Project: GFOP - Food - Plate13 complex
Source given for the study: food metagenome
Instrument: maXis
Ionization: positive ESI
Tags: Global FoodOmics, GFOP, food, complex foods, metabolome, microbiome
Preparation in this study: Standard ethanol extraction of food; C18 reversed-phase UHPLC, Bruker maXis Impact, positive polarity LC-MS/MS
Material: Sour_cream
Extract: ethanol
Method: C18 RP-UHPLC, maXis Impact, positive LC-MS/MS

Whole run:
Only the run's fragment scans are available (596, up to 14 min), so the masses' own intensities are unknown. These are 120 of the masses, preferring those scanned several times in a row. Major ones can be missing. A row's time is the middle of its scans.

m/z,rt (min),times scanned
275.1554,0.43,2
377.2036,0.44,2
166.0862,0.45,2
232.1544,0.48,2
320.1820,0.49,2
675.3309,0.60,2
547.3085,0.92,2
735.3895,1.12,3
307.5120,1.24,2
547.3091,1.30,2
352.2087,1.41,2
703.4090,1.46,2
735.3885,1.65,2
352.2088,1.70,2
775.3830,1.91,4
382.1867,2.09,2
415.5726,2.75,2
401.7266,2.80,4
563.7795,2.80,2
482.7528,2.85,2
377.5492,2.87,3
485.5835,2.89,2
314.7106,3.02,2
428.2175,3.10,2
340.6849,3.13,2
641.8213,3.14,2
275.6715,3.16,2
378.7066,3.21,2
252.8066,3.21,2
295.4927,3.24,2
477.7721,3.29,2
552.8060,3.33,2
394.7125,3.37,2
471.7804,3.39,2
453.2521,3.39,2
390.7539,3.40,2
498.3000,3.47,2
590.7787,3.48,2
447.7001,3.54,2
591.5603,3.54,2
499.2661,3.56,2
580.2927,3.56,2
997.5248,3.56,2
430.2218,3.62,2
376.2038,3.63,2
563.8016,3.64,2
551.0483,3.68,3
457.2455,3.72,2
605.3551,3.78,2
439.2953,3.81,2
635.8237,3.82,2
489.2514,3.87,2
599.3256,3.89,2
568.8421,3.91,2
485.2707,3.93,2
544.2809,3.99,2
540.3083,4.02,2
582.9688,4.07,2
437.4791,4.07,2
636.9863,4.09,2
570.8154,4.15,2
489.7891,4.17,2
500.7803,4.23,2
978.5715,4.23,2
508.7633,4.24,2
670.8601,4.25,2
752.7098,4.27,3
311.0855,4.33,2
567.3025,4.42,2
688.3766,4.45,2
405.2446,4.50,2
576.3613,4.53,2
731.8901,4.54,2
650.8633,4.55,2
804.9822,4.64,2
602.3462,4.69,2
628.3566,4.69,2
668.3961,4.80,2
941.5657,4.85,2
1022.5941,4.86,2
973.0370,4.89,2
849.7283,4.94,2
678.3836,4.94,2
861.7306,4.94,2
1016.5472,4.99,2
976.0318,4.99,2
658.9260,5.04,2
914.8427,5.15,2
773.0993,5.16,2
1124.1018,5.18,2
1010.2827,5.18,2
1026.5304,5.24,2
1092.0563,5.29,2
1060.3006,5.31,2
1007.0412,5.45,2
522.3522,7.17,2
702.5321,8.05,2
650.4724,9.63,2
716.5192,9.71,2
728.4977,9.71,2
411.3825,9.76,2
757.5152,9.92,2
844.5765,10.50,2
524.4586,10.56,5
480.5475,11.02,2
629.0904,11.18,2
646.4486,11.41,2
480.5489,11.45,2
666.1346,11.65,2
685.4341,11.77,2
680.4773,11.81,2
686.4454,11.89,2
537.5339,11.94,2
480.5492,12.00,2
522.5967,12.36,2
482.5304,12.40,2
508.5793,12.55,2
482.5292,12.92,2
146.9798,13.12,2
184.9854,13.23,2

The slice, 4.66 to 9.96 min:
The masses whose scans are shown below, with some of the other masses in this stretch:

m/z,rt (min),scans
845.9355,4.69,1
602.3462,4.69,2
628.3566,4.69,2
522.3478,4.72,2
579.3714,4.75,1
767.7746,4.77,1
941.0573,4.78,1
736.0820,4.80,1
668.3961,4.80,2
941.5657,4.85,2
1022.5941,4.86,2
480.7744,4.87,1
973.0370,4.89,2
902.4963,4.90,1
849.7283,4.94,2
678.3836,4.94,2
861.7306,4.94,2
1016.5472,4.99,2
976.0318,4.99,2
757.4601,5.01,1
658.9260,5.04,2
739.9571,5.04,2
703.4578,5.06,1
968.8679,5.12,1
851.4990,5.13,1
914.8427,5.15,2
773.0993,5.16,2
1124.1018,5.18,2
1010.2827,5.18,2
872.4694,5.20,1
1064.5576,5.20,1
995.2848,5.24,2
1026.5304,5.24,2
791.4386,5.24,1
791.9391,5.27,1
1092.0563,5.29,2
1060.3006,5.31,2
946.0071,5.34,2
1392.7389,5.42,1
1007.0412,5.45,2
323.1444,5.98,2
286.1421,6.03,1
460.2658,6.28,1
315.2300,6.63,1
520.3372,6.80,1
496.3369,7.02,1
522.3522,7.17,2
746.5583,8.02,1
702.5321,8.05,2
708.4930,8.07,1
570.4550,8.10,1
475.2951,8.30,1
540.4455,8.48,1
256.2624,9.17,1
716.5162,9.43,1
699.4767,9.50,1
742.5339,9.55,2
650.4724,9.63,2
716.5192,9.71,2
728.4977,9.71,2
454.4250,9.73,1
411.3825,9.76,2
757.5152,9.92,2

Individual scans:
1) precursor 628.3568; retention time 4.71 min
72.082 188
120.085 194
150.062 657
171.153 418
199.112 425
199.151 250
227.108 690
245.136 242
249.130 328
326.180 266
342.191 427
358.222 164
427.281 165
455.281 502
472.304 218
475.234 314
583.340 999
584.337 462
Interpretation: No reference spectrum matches. Formula: undetermined. Small ions: 72.082 C4H10N+.

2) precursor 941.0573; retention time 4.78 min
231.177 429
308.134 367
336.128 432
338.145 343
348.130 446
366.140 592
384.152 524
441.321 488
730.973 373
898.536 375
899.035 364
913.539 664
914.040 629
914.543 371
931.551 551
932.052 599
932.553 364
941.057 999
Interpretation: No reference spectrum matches. Formula: undetermined. Mass differences fit HCN to 914.040.

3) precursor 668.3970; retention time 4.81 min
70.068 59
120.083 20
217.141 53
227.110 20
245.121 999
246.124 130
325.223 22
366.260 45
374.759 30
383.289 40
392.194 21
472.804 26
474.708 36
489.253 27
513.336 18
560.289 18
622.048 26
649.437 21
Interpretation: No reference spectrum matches. Ranked ion formulas (unconfirmed): C35H58NO11+, score 0.16.

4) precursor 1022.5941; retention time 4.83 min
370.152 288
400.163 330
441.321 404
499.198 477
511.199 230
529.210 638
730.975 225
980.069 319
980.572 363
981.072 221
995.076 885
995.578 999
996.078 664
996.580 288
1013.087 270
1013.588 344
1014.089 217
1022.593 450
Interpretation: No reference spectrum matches. Formula: undetermined. Mass differences fit HCN to 995.578, C2H2O to 980.572.

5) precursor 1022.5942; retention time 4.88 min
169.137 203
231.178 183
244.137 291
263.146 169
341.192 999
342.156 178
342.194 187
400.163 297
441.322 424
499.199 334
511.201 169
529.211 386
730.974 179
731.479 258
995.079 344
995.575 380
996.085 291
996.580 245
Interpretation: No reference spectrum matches. Formula: undetermined. Mass differences fit HCN to 995.575.

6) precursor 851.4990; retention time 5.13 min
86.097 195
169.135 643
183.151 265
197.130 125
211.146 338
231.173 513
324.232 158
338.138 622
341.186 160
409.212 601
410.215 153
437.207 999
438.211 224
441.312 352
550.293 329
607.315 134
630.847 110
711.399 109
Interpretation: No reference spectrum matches. Formula: undetermined. Small ions: 86.097 C5H12N+.

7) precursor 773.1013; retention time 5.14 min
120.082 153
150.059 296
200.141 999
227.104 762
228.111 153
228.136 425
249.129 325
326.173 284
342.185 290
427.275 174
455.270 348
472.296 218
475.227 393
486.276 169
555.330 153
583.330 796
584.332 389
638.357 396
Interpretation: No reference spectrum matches. Formula: undetermined.

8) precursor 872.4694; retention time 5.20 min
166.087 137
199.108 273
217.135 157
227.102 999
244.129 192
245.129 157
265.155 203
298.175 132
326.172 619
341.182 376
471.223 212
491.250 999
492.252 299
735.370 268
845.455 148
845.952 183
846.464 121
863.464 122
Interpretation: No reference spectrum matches. Formula: undetermined. Mass differences fit HCN to 845.455.

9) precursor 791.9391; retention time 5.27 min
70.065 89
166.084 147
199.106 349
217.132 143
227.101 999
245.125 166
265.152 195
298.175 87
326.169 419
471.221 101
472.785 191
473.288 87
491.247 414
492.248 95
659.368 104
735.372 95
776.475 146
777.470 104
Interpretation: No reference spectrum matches. Formula: undetermined. Small ions: 70.065 C4H8N+.

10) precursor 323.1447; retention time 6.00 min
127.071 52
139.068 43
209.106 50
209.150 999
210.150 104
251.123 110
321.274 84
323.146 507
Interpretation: Ion formula probably C15H24NaO6+. This scan alone may not settle the call.

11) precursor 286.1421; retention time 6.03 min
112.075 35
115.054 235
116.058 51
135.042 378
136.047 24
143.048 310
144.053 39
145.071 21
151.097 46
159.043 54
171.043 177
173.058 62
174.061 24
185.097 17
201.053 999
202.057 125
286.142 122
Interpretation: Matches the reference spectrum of Piperine. Formula C17H19NO3, ion [M+H]+, structure O=C(C=CC=Cc1ccc2c(c1)OCO2)N1CCCCC1. Regioisomers cannot be ruled out by MS2.

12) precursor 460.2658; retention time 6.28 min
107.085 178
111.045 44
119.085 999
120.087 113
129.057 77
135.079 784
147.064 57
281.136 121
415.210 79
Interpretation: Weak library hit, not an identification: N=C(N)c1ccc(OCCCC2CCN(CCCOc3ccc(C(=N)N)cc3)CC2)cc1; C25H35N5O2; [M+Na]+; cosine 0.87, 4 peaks. Formula: undetermined.

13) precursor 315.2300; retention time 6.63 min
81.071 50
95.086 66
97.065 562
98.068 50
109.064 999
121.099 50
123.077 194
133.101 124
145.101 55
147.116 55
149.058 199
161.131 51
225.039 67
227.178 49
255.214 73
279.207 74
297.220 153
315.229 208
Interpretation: Likely progesterone, CC(=O)C1CCC2C3CCC4=CC(=O)CCC4(C)C3CCC12C (C21H30O2, [M+H]+).
Structure candidates for C21H30O2 [M+H]+, most likely first:
- progesterone, CC(=O)C1CCC2C3CCC4=CC(=O)CCC4(C)C3CCC12C (0.84)
- something else (0.16)

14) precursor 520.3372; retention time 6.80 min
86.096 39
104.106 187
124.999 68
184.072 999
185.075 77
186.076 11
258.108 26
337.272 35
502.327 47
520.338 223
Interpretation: Fragments are those of a lysophosphatidylcholine. Mass fits LPC 18:2, C26H50NO7P, as [M+H]+.

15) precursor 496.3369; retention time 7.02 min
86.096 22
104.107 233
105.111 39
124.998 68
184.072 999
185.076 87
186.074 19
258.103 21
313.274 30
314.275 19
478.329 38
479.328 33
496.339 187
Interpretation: Fragments are those of a lysophosphatidylcholine. Mass fits LPC 16:0, C24H50NO7P, as [M+H]+.

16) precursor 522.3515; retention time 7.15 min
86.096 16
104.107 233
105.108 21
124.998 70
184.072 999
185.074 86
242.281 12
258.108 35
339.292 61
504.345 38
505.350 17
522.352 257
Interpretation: lysophosphatidylcholine; LPC 18:1; C26H52NO7P; [M+H]+. Double-bond position and branching are not determined.

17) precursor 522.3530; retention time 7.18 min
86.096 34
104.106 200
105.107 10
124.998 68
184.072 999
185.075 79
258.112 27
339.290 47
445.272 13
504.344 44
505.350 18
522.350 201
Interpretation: LPC 18:1, C26H52NO7P, [M+H]+; lysophosphatidylcholine by its class-specific fragments. The chain is known only by its carbons and double bonds.

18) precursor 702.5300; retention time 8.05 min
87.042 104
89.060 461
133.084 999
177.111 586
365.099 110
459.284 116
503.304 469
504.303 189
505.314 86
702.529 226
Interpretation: Ion formula probably C35H76NO12+.
Structure candidates for C35H72O12 [M+NH4]+, most likely first:
- CCCCCCCCCCCCCOCCOCCOCCOCCOCCOCCOCCOCCOCCOCCOCCO (0.41)
- something else (0.59)

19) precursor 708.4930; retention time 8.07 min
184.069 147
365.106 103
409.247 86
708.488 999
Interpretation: Ion formula probably C40H71NO7P+.

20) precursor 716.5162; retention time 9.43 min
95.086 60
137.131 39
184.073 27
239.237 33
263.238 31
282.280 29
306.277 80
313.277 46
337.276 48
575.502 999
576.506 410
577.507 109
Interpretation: Likely formula C39H74NO8P ([M+H]+, ion C39H75NO8P+).

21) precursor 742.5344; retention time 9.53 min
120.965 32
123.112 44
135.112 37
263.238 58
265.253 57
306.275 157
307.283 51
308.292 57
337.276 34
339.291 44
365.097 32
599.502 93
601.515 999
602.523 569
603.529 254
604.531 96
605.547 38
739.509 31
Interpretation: Fragments are those of a phosphatidylethanolamine. Mass fits PE 36:3, C41H76NO8P, as [M+H]+.

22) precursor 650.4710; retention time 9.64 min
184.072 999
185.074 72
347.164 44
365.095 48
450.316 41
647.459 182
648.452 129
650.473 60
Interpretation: Fragments are those of a phosphatidylcholine. Mass fits PC 26:0, C34H68NO8P, as [M+H]+. Sum composition; the individual chains are not resolved.

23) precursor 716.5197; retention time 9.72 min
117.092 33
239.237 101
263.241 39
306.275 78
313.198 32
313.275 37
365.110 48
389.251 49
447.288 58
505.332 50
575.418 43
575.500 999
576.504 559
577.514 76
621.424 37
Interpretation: Fragments are those of a phosphatidylethanolamine. Mass fits PE 34:2, C39H74NO8P, as [M+H]+. Sum composition; the individual chains are not resolved.

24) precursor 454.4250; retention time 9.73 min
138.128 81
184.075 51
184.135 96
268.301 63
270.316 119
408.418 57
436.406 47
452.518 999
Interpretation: The ion is C28H56NO3+. Much of the strong signal is not assigned to this ion.

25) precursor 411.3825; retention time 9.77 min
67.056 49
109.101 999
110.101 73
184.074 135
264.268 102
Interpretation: Likely formula C26H50O3 ([M+H]+, ion C26H51O3+). This scan alone may not settle the call.

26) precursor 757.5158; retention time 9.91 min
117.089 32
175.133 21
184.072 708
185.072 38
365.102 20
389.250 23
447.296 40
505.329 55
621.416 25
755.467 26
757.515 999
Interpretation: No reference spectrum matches. Ranked ion formulas (unconfirmed): C45H74O7P+, score 0.13.

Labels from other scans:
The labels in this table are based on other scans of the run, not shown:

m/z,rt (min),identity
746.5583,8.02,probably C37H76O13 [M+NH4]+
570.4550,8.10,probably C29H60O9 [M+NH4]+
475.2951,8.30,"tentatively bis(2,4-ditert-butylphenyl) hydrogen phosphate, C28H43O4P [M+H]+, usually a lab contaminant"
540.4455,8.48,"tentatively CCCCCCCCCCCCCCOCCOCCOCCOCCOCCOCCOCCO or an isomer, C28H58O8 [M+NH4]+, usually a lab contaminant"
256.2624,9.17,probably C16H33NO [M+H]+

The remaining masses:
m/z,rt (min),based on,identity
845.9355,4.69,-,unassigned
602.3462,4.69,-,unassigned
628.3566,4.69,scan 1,unassigned
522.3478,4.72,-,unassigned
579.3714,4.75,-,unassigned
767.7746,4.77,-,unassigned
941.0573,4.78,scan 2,unassigned
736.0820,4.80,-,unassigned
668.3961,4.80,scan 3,unassigned
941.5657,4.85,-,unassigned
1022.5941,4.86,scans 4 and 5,unassigned
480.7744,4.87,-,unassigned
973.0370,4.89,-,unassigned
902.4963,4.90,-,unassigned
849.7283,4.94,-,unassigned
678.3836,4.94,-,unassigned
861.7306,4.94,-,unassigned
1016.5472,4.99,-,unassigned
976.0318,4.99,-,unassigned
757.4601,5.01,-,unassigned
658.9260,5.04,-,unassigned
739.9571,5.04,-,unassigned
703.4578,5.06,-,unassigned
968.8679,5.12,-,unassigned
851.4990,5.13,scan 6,unassigned
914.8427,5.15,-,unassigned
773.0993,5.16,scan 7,unassigned
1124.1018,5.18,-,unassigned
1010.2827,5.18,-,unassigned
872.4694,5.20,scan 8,unassigned
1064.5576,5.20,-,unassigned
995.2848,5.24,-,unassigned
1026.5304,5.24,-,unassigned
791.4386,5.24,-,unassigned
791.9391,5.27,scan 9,unassigned
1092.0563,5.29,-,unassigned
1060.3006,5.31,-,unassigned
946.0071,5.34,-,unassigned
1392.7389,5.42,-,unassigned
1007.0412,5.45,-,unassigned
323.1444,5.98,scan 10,tentatively C15H24NaO6+
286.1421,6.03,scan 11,"putatively Piperine, C17H19NO3 [M+H]+"
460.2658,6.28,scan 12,unassigned
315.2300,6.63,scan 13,"likely progesterone, C21H30O2 [M+H]+"
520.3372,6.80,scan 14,"LPC 18:2, C26H50NO7P [M+H]+"
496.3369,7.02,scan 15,"LPC 16:0, C24H50NO7P [M+H]+"
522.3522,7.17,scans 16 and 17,"LPC 18:1, C26H52NO7P [M+H]+"
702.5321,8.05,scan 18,tentatively C35H76NO12+
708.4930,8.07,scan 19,tentatively C40H71NO7P+
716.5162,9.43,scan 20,probably C39H74NO8P [M+H]+
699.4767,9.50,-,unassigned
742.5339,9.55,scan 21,"PE 36:3, C41H76NO8P [M+H]+"
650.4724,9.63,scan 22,"PC 26:0, C34H68NO8P [M+H]+"
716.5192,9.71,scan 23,"PE 34:2, C39H74NO8P [M+H]+"
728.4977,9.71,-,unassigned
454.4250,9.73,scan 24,probably C28H56NO3+ (the spectrum may be mixed)
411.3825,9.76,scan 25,probably C26H50O3 [M+H]+
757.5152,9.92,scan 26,unassigned